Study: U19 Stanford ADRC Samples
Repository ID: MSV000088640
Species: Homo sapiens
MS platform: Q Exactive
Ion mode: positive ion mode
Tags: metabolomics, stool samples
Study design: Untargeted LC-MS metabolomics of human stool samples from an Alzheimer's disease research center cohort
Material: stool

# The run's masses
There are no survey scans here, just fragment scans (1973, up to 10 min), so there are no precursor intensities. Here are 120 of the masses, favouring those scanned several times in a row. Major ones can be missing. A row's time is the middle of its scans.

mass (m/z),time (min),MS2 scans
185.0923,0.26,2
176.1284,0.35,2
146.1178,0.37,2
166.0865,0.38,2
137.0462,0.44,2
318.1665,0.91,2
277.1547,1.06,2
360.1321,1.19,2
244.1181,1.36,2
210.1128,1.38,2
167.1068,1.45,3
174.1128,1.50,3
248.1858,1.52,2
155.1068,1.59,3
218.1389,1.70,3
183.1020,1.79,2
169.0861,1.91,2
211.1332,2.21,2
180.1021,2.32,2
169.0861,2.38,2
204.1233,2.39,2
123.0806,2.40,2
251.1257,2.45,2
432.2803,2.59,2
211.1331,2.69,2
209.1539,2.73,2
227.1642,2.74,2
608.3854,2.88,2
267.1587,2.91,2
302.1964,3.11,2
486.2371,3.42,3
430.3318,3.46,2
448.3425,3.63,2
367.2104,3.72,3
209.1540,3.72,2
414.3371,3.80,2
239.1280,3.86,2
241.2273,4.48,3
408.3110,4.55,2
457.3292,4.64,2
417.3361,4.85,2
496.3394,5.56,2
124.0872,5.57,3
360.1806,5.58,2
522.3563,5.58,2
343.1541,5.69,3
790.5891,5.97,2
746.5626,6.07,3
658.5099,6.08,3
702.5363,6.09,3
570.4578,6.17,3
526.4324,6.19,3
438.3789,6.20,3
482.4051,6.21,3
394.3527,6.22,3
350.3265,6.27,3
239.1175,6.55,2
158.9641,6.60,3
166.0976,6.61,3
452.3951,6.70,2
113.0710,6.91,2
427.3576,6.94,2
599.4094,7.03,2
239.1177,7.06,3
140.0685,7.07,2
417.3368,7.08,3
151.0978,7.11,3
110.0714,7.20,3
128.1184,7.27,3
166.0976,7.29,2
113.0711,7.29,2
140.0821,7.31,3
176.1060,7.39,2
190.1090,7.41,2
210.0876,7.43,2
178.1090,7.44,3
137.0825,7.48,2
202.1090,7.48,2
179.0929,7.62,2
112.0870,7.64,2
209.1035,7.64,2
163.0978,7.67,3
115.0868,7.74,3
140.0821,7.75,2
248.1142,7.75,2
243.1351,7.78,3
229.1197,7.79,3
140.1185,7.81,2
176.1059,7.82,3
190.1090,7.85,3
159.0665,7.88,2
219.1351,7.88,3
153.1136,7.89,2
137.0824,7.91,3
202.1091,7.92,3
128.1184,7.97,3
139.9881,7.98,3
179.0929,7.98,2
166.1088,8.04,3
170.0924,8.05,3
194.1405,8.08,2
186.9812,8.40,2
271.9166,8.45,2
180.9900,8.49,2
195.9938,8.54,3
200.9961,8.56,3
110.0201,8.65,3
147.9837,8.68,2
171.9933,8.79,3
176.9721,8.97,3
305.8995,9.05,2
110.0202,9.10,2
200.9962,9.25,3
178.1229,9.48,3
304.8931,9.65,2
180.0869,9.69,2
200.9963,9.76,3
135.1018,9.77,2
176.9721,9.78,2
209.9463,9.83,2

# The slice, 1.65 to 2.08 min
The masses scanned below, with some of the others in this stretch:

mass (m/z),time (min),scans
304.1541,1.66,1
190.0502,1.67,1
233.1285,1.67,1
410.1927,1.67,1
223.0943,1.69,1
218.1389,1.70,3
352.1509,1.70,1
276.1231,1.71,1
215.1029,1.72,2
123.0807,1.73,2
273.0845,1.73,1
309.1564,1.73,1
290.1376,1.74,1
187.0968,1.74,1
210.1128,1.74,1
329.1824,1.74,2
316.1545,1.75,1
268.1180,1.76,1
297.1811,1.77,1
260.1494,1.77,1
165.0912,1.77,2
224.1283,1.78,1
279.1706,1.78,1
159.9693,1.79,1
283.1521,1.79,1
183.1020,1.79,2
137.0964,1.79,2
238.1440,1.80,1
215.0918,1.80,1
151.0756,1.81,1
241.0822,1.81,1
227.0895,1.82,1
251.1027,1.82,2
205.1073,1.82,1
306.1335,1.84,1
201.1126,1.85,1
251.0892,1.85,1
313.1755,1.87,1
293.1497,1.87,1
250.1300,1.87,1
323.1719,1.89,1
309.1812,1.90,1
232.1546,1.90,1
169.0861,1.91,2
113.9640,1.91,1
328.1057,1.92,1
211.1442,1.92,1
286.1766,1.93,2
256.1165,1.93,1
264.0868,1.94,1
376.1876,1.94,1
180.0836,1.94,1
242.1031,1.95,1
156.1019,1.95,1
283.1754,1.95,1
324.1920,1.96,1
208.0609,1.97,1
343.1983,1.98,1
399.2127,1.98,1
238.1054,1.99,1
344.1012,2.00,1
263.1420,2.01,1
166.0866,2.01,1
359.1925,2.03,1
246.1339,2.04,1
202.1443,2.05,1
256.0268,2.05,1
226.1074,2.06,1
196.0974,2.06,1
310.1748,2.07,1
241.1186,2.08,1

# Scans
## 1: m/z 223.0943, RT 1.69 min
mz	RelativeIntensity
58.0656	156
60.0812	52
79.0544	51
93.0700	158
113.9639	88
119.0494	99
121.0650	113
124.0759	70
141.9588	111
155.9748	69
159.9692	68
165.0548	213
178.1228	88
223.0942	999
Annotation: Ion C10H16NaO4+, likely [M+Na]+ of C10H16O4; structure open.

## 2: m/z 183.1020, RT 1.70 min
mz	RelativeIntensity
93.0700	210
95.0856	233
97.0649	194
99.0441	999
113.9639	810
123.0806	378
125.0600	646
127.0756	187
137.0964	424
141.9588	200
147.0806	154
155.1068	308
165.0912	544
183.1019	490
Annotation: Ion C10H15O3+, likely [M+H]+ of C10H14O3; structure open. (p = 0.85).
Peaks:
93.0700: C7H9+ loss of C3H6O3
95.0856: C7H11+ loss of C3H4O3
97.0649: C6H9O+ loss of C4H6O2
99.0441: C5H7O2+ loss of C5H8O
123.0806: C8H11O+ loss of C2H4O2
125.0600: C7H9O2+ loss of C3H6O
127.0756: C7H11O2+ loss of C3H4O
137.0964: C9H13O+ loss of CH2O2
147.0806: C10H11O+ loss of 2 H2O
155.1068: C9H15O2+ loss of CO
165.0912: C10H13O2+ loss of H2O
183.1019: precursor

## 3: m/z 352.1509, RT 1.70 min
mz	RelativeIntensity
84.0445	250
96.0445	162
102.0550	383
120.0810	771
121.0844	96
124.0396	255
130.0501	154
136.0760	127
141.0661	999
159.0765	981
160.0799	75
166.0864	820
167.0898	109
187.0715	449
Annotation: Tentatively Gly-Glu-Phe, NCC(=O)NC(CCC(=O)O)C(=O)NC(Cc1ccccc1)C(=O)O or a related isomer (C16H21N3O6, [M+H]+). (p = 0.68). Likely class: Carboxylic acids and derivatives.
Peaks:
84.0445: C4H6NO+
96.0445: C5H6NO+
102.0550: C4H8NO2+
120.0810: C8H10N+
124.0396: C6H6NO2+
130.0501: C5H8NO3+
136.0760: C8H10NO+
141.0661: C6H9N2O2+
159.0765: C6H11N2O3+ loss of C10H11NO3
166.0864: C9H12NO2+ loss of C7H10N2O4
187.0715: C7H11N2O4+ loss of C9H11NO2

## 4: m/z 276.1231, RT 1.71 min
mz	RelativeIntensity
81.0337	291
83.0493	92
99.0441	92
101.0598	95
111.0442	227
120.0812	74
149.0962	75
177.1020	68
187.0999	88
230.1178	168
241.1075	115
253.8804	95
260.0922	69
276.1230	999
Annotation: Composition C15H18NO4+; not identified further. (p = 0.99).
Peaks:
81.0337: C5H5O+ loss of C10H13NO3
83.0493: C5H7O+ loss of C10H11NO3
99.0441: C5H7O2+ loss of C10H11NO2
101.0598: C5H9O2+ loss of C10H9NO2
111.0442: C6H7O2+ loss of C9H11NO2
120.0812: C8H10N+ loss of C7H8O4
149.0962: C10H13O+ loss of C5H5NO3
187.0999: C12H13NO+•
230.1178: C14H16NO2+ loss of CH2O2
260.0922: C14H14NO4+ loss of CH4
276.1230: precursor

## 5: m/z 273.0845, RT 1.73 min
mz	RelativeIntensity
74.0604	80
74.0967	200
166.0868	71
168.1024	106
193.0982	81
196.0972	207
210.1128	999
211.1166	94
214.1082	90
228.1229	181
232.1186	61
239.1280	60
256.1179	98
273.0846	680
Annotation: Composition C12H14N2NaO4+; not identified further. Another ion of the same compound would help confirm this.

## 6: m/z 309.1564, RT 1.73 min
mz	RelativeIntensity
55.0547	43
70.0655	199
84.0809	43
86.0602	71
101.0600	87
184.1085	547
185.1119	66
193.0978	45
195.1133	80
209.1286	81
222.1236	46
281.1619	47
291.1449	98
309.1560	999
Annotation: Best ion formula, uncertain: C14H21N4O4+. This scan alone may not settle the call. (p = 0.72).
Possible structures for C14H20N4O4 [M+H]+ (probability):
O=C1NCC(=O)N2CCCC2C(=O)NCC(=O)N2CCCC12 16%
O=C1CNC(=O)C2CCCN2C(=O)C2CCCN2C(=O)CN1 (in silico) 5%
not listed 79%
Peaks:
55.0547: C4H7+
70.0655: C4H8N+
84.0809: C5H10N+
86.0602: C4H8NO+
101.0600: C5H9O2+
184.1085: C8H14N3O2+ loss of C6H7NO2
193.0978: C10H13N2O2+ loss of C4H8N2O2
195.1133: C10H15N2O2+ loss of C4H6N2O2
209.1286: C11H17N2O2+ loss of C3H4N2O2
222.1236: C11H16N3O2+ loss of C3H5NO2
281.1619: C13H21N4O3+ loss of CO
291.1449: C14H19N4O3+ loss of H2O
309.1560: precursor

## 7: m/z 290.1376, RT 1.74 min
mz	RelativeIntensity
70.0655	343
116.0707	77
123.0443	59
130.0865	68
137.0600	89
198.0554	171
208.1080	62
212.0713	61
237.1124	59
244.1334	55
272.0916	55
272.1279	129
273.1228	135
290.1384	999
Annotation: Composition C16H20NO4+; not identified further. This scan alone may not settle the call. (p = 0.90).
Possible structures for C16H19NO4 [M+H]+ (probability):
Pseudolycorine, COc1cc2c(cc1O)C1C(O)C(O)C=C3CCN(C2)C31 10%
not listed 90%
Peaks:
70.0655: C4H8N+
116.0707: C5H10NO2+ loss of C11H10O2
123.0443: C7H7O2+ loss of C9H13NO2
130.0865: C6H12NO2+ loss of C10H8O2
137.0600: C8H9O2+ loss of C8H11NO2
212.0713: C13H10NO2+
237.1124: C13H17O4+ loss of C3H3N
244.1334: C15H18NO2+ loss of CH2O2
272.1279: C16H18NO3+ loss of H2O
290.1384: precursor

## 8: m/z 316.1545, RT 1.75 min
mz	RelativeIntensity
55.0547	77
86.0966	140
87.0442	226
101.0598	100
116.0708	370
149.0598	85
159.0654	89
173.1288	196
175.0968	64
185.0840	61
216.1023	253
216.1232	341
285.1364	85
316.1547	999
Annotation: Composition C18H22NO4+; not identified further. (p = 0.91).
Peaks:
55.0547: C4H7+
86.0966: C5H12N+
87.0442: C4H7O2+
101.0598: C5H9O2+
116.0708: C5H10NO2+
149.0598: C9H9O2+ loss of C9H13NO2
159.0654: C7H11O4+ loss of C11H11N
175.0968: C8H15O4+ loss of C10H7N
185.0840: C12H11NO+•
216.1023: C13H14NO2+ loss of C5H8O2
216.1232: C10H18NO4+ loss of C8H4
285.1364: C17H19NO3+•
316.1547: precursor

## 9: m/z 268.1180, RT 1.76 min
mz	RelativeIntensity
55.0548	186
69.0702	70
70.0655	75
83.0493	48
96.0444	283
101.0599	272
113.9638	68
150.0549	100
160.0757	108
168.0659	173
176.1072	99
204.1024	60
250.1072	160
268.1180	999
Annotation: Composition C13H18NO5+; not identified further. (p = 0.99).
Peaks:
55.0548: C4H7+
69.0702: C5H9+ loss of C8H9NO5
70.0655: C4H8N+ loss of C9H10O5
83.0493: C5H7O+ loss of C8H11NO4
96.0444: C5H6NO+ loss of C8H12O4
101.0599: C5H9O2+ loss of C8H9NO3
150.0549: C8H8NO2+ loss of C5H10O3
160.0757: C10H10NO+ loss of C3H8O4
168.0659: C8H10NO3+ loss of C5H8O2
176.1072: C11H14NO+ loss of C2H4O4
204.1024: C12H14NO2+ loss of CH2O2 + H2O
250.1072: C13H16NO4+ loss of H2O
268.1180: precursor

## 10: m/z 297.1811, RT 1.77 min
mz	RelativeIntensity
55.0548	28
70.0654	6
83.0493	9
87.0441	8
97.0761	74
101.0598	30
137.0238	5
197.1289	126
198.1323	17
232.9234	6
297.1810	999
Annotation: Best ion formula, uncertain: C15H25N2O4+. (p = 0.63).
Peaks:
55.0548: C4H7+
70.0654: C4H8N+
83.0493: C5H7O+
87.0441: C4H7O2+
97.0761: C5H9N2+
101.0598: C5H9O2+ loss of C10H16N2O2
137.0238: C7H5O3+ loss of C8H20N2O
197.1289: C10H17N2O2+ loss of C5H8O2
297.1810: precursor

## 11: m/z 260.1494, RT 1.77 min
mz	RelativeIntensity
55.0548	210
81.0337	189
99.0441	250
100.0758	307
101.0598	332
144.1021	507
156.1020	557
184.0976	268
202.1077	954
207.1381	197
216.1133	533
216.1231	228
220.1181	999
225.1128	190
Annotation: Best ion formula, uncertain: C12H22NO5+. (p = 0.88).
Possible structures for C12H21NO5 [M+H]+ (probability):
CCOC(=O)COC1CC(N)C2OC(C)(C)OC12 5%
CC1(C)OC2OC(CN3CCOCC3)C(O)C2O1 4%
CC1(C)OCC(C2OC(N)C3OC(C)(C)OC32)O1 3%
not listed 88%
Peaks:
55.0548: C4H7+
81.0337: C5H5O+ loss of C7H17NO4
99.0441: C5H7O2+ loss of C7H15NO3
100.0758: C5H10NO+ loss of C7H12O4
101.0598: C5H9O2+ loss of C7H13NO3
144.1021: C7H14NO2+ loss of C5H8O3
156.1020: C8H14NO2+ loss of C4H8O3
184.0976: C9H14NO3+ loss of C3H8O2
202.1077: C9H16NO4+ loss of C3H6O
216.1231: C10H18NO4+ loss of C2H4O
220.1181: C9H18NO5+ loss of C3H4
225.1128: C12H17O4+ loss of H2O + NH3

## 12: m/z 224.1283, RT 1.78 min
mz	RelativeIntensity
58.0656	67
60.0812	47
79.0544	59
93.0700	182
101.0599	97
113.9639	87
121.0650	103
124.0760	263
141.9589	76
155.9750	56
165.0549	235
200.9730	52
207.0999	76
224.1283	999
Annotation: Composition C12H18NO3+; not identified further. (p = 0.99).
Peaks:
58.0656: C3H8N+ loss of C9H10O3
60.0812: C3H10N+ loss of C9H8O3
79.0544: C6H7+ loss of C6H11NO3
93.0700: C7H9+ loss of C5H9NO3
101.0599: C5H9O2+ loss of C7H9NO
121.0650: C8H9O+ loss of C4H9NO2
124.0760: C7H10NO+ loss of C5H8O2
165.0549: C9H9O3+ loss of C3H9N
224.1283: precursor

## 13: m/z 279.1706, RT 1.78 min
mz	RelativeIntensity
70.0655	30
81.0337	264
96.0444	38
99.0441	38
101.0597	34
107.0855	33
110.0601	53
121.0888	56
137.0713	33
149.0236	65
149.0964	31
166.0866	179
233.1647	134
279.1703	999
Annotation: Ion C15H23N2O3+, likely [M+H]+ of C15H22N2O3; structure open. (p = 0.82).
Peaks:
70.0655: C4H8N+
81.0337: C5H5O+ loss of C10H18N2O2
96.0444: C5H6NO+ loss of C10H17NO2
99.0441: C5H7O2+ loss of C10H16N2O
101.0597: C5H9O2+ loss of C10H14N2O
107.0855: C8H11+ loss of C7H12N2O3
110.0601: C6H8NO+ loss of C9H15NO2
121.0888: C8H11N+•
137.0713: C7H9N2O+ loss of C8H14O2
149.0236: C8H5O3+ loss of C7H18N2
149.0964: C10H13O+ loss of C5H10N2O2
166.0866: C9H12NO2+ loss of C6H11NO
233.1647: C14H21N2O+ loss of CH2O2
279.1703: precursor

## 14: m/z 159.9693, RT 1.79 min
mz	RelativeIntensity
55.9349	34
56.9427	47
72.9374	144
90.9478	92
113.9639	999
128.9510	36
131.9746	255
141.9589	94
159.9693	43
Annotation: Reads as inorganic or metal-containing ion. (p = 0.80)

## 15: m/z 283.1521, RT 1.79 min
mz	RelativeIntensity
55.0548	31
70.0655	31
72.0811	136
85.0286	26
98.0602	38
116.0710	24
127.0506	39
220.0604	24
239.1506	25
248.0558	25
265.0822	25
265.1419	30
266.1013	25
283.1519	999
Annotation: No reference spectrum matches. Formula: undetermined. Losses from the precursor: H2O to 265.1419. Low-mass fragments fit 116.0710 C5H10NO2+, 98.0602 C5H8NO+, 85.0286 C4H5O2+, 72.0811 C4H10N+, 70.0655 C4H8N+, 55.0548 C4H7+. Often a marker: 70.0655 (proline immonium); isomers are possible.

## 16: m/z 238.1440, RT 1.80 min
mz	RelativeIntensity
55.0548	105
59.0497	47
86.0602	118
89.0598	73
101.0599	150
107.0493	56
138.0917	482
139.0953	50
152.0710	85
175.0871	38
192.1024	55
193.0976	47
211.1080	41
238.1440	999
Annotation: Ion C13H20NO3+, likely [M+H]+ of C13H19NO3; structure open. (p = 0.84).
Possible structures for C13H19NO3 [M+H]+ (probability):
7-Angelylretronecine, CC=C(C)C(=O)OC1CCN2CC=C(CO)C12 7%
CC=C(C)C(=O)OCC1=CCC2CCC(O)N12 6%
not listed 87%
Peaks:
55.0548: C4H7+ loss of C9H13NO3
59.0497: C3H7O+ loss of C10H13NO2
86.0602: C4H8NO+ loss of C9H12O2
101.0599: C5H9O2+ loss of C8H11NO
107.0493: C7H7O+ loss of C6H13NO2
138.0917: C8H12NO+ loss of C5H8O2
152.0710: C8H10NO2+ loss of C5H10O
192.1024: C11H14NO2+ loss of C2H6O
238.1440: precursor

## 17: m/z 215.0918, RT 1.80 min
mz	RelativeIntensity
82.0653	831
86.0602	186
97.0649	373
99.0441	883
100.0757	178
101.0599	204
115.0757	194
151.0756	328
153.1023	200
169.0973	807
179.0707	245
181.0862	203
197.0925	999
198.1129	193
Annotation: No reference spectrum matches. Formula: undetermined. Losses from the precursor: 2 H2O to 179.0707, CH2O2 + H2O to 151.0756. Low-mass fragments fit 169.0973 C8H13N2O2+, 115.0757 C6H11O2+, 101.0599 C5H9O2+, 99.0441 C5H7O2+, 97.0649 C6H9O+, 86.0602 C4H8NO+, 82.0653 C5H8N+.

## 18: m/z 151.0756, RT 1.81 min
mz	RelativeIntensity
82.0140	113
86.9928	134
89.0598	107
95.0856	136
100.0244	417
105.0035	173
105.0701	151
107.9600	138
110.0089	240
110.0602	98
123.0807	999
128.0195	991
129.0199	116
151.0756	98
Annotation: Composition C9H11O2+; not identified further. Much of the strong signal is not assigned to this ion.

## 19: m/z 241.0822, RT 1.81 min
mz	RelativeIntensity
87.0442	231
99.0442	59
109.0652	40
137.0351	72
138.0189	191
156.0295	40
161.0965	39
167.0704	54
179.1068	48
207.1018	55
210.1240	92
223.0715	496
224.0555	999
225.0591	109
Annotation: Ion C10H13N2O5+, likely [M+H]+ of C10H12N2O5; structure open. (p = 0.84).
Peaks:
87.0442: C4H7O2+ loss of C6H6N2O3
99.0442: C5H7O2+ loss of C5H6N2O3
137.0351: C6H5N2O2+ loss of C4H8O3
138.0189: C6H4NO3+ loss of C4H9NO2
156.0295: C6H6NO4+ loss of C4H7NO
167.0704: C9H11O3+ loss of CH2N2O2
223.0715: C10H11N2O4+ loss of H2O
224.0555: C10H10NO5+ loss of NH3

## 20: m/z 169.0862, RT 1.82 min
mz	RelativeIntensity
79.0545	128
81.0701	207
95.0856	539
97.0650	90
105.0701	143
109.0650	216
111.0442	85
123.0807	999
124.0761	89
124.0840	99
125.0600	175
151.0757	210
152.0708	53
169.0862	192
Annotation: Level 3: related to the [M+H]+ ion of Terrein, CCCC1CC(=O)C(=O)C1=O, with +CH2 (+14.0157 Da). Ion C9H13O3+, neutral C9H12O3. The link is tentative.
Peaks:
79.0545: C6H7+ loss of C3H6O3
81.0701: C6H9+ loss of C3H4O3
95.0856: C7H11+ loss of C2H2O3
97.0650: C6H9O+ loss of C3H4O2
105.0701: C8H9+ loss of CH2O2 + H2O
109.0650: C7H9O+ loss of C2H4O2
111.0442: C6H7O2+ loss of C3H6O
123.0807: C8H11O+ loss of CH2O2
125.0600: C7H9O2+ loss of C2H4O
151.0757: C9H11O2+ loss of H2O
169.0862: precursor

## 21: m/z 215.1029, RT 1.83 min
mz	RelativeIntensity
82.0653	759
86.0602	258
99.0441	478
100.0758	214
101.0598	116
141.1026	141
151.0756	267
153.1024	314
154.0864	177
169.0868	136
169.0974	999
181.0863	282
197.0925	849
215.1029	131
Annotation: Ion C9H15N2O4+, likely [M+H]+ of C9H14N2O4; structure open. (p = 0.86).
Peaks:
82.0653: C5H8N+ loss of C4H7NO4
86.0602: C4H8NO+ loss of C5H7NO3
99.0441: C5H7O2+ loss of C4H8N2O2
100.0758: C5H10NO+ loss of C4H5NO3
101.0598: C5H9O2+ loss of C4H6N2O2
141.1026: C7H13N2O+ loss of C2H2O3
153.1024: C8H13N2O+ loss of CH2O3
154.0864: C8H12NO2+ loss of CH3NO2
169.0974: C8H13N2O2+ loss of CH2O2
197.0925: C9H13N2O3+ loss of H2O
215.1029: precursor

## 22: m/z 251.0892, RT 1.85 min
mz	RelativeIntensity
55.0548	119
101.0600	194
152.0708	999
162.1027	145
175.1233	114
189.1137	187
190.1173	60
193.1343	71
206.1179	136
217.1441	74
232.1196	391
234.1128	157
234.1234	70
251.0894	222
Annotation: Composition C11H16NaO5+; not identified further. Another ion of the same compound would help confirm this.

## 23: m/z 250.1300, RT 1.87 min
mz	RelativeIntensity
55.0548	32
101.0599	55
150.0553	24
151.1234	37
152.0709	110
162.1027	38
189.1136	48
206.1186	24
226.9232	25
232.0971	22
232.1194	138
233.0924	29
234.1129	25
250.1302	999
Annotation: Best ion formula, uncertain: C11H16N5O2+. (p = 0.63).
Peaks:
55.0548: C4H7+ loss of C7H9N5O2
101.0599: C5H9O2+ loss of C6H7N5
150.0553: C8H8NO2+ loss of C3H8N4
151.1234: C9H15N2+ loss of C2HN3O2
152.0709: C8H10NO2+ loss of C3H6N4
162.1027: C9H12N3+ loss of C2H4N2O2
189.1136: C10H13N4+ loss of CH3NO2
232.1194: C11H14N5O+ loss of H2O
250.1302: precursor

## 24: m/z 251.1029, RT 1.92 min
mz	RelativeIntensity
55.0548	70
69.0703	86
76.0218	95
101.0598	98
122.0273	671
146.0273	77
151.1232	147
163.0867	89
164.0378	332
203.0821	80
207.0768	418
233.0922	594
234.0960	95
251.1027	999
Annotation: Composition C12H15N2O4+; not identified further. (p = 0.99).
Peaks:
55.0548: C4H7+ loss of C8H8N2O4
69.0703: C5H9+ loss of C7H6N2O4
101.0598: C5H9O2+ loss of C7H6N2O2
151.1232: C9H15N2+ loss of C3O4
163.0867: C9H11N2O+ loss of C3H4O3
203.0821: C11H11N2O2+ loss of CH4O2
207.0768: C10H11N2O3+ loss of C2H4O
233.0922: C12H13N2O3+ loss of H2O
251.1027: precursor

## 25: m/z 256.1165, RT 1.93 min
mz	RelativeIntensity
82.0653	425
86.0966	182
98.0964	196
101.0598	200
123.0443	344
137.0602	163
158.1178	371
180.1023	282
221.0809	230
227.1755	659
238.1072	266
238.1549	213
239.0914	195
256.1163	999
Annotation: Best ion formula, uncertain: C10H19NNaO5+. This scan alone may not settle the call. (p = 0.83).
Possible structures for C10H19NO5 [M+Na]+ (probability):
Hopantenic acid, CC(C)(CO)C(O)C(=O)NCCCC(=O)O 19%
not listed 81%
Peaks:
82.0653: C5H8N+ loss of C5H11NaO5
86.0966: C5H12N+ loss of C5H7NaO5
98.0964: C6H12N+ loss of C4H7NaO5
101.0598: C5H9O2+ loss of C5H10NNaO3
123.0443: C7H7O2+
137.0602: C8H9O2+
158.1178: C8H16NO2+ loss of C2H3NaO3
180.1023: C10H14NO2+
256.1163: precursor

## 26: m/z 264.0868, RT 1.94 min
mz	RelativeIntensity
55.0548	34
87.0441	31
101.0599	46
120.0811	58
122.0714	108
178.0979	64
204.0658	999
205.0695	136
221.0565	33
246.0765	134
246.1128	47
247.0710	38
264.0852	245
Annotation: Best ion formula, uncertain: C13H14NO5+. (p = 0.79).
Peaks:
101.0599: C5H9O2+ loss of C8H5NO3
120.0811: C8H10N+ loss of C5H4O5
204.0658: C11H10NO3+ loss of C2H4O2
246.0765: C13H12NO4+ loss of H2O
264.0852: precursor

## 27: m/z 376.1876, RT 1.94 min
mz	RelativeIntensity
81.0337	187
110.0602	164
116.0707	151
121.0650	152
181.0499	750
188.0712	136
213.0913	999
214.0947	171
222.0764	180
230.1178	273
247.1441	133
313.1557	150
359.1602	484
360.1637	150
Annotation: [M+H]+ of C19H25N3O5, probably NCc1cc(COc2ccc(CCNC(=O)CCC(N)C(=O)O)cc2)co1. (p = 0.71). Likely class: Carboxylic acids and derivatives.
Possible structures for C19H25N3O5 [M+H]+ (probability):
NCc1cc(COc2ccc(CCNC(=O)CCC(N)C(=O)O)cc2)co1 71%
not listed 29%
Peaks:
81.0337: C5H5O+
110.0602: C6H8NO+ (piece *Cc1coc(CN)c1)
116.0707: C5H10NO2+
121.0650: C8H9O+
181.0499: C9H9O4+ loss of C10H17N3O
188.0712: C11H10NO2+ loss of C8H16N2O3
213.0913: C14H13O2+ loss of C5H13N3O3
222.0764: C11H12NO4+ loss of C8H14N2O
230.1178: C14H16NO2+ (piece *CCc1ccc(OCc2coc(CN)c2)cc1)
247.1441: C14H19N2O2+ (piece *NCCc1ccc(OCc2coc(CN)c2)cc1)
313.1557: C18H21N2O3+ loss of CH5NO2
359.1602: C19H23N2O5+ loss of NH3

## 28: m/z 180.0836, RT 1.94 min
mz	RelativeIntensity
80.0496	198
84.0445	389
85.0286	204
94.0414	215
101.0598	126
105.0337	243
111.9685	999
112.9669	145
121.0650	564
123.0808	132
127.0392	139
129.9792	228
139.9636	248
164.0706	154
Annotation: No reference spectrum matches. Formula: undetermined. Low-mass fragments fit 80.0496 C5H6N+.

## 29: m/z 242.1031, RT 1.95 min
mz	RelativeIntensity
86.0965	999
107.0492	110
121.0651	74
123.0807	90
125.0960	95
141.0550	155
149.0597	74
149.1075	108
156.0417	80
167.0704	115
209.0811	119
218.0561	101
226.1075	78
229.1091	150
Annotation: Best ion formula, uncertain: C11H16NO5+. (p = 0.58).
Peaks:
86.0965: C5H12N+ loss of C6H4O5
107.0492: C7H7O+ loss of C4H9NO4
121.0651: C8H9O+ loss of C3H7NO4
123.0807: C8H11O+ loss of C3H5NO4
125.0960: C8H13O+ loss of C3H3NO4
141.0550: C7H9O3+ loss of C4H7NO2
149.0597: C9H9O2+ loss of C2H7NO3
167.0704: C9H11O3+ loss of C2H5NO2

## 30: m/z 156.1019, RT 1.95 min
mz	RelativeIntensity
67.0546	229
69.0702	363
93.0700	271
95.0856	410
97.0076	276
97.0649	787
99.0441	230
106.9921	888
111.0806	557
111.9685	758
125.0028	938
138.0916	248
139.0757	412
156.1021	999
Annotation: Ion C8H14NO2+, likely [M+H]+ of C8H13NO2; structure open. (p = 0.77).
Peaks:
67.0546: C5H7+ loss of C3H7NO2
69.0702: C5H9+ loss of C3H5NO2
93.0700: C7H9+ loss of CH5NO2
95.0856: C7H11+ loss of CH3NO2
97.0649: C6H9O+ loss of C2H5NO
99.0441: C5H7O2+ loss of C3H7N
111.0806: C7H11O+ loss of CH3NO
138.0916: C8H12NO+ loss of H2O
139.0757: C8H11O2+ loss of NH3
156.1021: precursor

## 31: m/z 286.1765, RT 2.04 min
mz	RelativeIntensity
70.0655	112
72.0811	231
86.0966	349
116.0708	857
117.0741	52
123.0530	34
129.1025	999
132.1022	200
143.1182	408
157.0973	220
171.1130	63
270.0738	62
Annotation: Tentatively Gly-Ile-Pro, CCC(C)C(NC(=O)CN)C(=O)N1CCCC1C(=O)O or a related isomer (C13H23N3O4, [M+H]+). (p = 0.50). Likely class: Carboxylic acids and derivatives.
Peaks:
70.0655: C4H8N+
72.0811: C4H10N+
86.0966: C5H12N+
116.0708: C5H10NO2+ loss of C8H14N2O2
129.1025: C6H13N2O+ loss of C7H11NO3
132.1022: C6H14NO2+ loss of C7H10N2O2
143.1182: C7H15N2O+ loss of C6H9NO3
157.0973: C7H13N2O2+ loss of C6H11NO2
171.1130: C8H15N2O2+ loss of C5H9NO2

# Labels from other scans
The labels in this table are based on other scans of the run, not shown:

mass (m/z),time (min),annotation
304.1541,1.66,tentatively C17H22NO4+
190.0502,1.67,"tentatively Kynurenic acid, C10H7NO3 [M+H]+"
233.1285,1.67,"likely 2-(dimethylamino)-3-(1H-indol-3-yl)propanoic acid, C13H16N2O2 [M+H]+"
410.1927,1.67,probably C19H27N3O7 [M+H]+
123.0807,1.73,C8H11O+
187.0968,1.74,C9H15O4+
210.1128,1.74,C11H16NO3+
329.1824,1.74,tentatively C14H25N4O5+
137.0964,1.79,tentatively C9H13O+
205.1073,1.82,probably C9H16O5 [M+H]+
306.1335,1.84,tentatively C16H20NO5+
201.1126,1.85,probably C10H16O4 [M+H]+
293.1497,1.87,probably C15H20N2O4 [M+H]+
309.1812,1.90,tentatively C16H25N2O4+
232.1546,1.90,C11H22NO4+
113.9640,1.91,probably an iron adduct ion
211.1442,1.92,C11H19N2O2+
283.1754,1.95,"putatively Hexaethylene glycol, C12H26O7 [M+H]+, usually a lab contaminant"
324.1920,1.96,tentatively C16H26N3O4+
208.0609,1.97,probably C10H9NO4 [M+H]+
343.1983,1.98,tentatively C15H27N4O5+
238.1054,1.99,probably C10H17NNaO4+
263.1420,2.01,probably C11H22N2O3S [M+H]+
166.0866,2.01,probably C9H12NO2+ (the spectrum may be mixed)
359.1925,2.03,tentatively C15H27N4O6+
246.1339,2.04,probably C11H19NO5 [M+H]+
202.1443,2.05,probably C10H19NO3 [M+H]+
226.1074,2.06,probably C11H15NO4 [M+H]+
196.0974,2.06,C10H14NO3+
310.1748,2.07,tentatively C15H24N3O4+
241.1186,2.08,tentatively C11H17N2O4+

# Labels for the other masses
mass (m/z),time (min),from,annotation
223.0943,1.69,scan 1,probably C10H16O4 [M+Na]+
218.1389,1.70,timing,probably [M+NH4]+ of the molecule that gives 223.0943 (C10H16O4)
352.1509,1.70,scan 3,"tentatively Gly-Glu-Phe or an isomer, C16H21N3O6 [M+H]+"
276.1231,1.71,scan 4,C15H18NO4+
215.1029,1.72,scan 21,probably C9H14N2O4 [M+H]+
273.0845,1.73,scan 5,probably C12H14N2NaO4+
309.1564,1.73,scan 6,tentatively C14H21N4O4+
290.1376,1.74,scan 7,probably C16H20NO4+
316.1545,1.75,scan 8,C18H22NO4+
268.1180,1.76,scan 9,C13H18NO5+
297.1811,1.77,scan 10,tentatively C15H25N2O4+
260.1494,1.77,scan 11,tentatively C12H22NO5+
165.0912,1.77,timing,probably [M+H-2H2O]+ of the molecule that gives 201.1126 (C10H16O4)
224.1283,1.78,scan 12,C12H18NO3+
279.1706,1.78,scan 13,probably C15H22N2O3 [M+H]+
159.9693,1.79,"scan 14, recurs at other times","probably an inorganic or metal-containing ion (perhaps background, or a peak's tail)"
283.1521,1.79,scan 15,not assigned
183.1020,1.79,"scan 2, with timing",probably [M+H-H2O]+ of the molecule that gives 201.1126 (C10H16O4)
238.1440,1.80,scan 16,probably C13H19NO3 [M+H]+
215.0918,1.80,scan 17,not assigned
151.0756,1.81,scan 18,probably C9H11O2+ (the spectrum may be mixed)
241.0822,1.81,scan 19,probably C10H12N2O5 [M+H]+
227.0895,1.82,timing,probably [M+Na]+ of the molecule that gives 205.1073 (C9H16O5)
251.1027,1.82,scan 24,C12H15N2O4+
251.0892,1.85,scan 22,probably C11H16NaO5+
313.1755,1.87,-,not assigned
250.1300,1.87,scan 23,tentatively C11H16N5O2+
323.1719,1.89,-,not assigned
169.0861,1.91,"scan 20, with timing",probably [M+H-2H2O]+ of the molecule that gives 205.1073 (C9H16O5)
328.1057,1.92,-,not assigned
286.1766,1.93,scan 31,"tentatively Gly-Ile-Pro or an isomer, C13H23N3O4 [M+H]+"
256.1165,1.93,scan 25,tentatively C10H19NNaO5+
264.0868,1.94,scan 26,tentatively C13H14NO5+
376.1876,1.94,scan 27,"likely NCc1cc(COc2ccc(CCNC(=O)CCC(N)C(=O)O)cc2)co1, C19H25N3O5 [M+H]+"
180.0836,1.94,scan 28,not assigned
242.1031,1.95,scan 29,tentatively C11H16NO5+
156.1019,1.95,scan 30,probably C8H13NO2 [M+H]+
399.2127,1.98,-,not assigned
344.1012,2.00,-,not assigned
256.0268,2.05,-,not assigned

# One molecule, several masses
- At 1.69 min, 2 masses probably come from one molecule, C10H16O4: 223.0943 [M+Na]+ and 218.1389 [M+NH4]+.
- At 1.82 min, 3 masses probably come from one molecule, C9H16O5: 205.1073 [M+H]+, 227.0895 [M+Na]+ and 169.0861 [M+H-2H2O]+.
- At 1.85 min, 3 masses probably come from one molecule, C10H16O4: 201.1126 [M+H]+, 183.1020 [M+H-H2O]+ and 165.0912 [M+H-2H2O]+.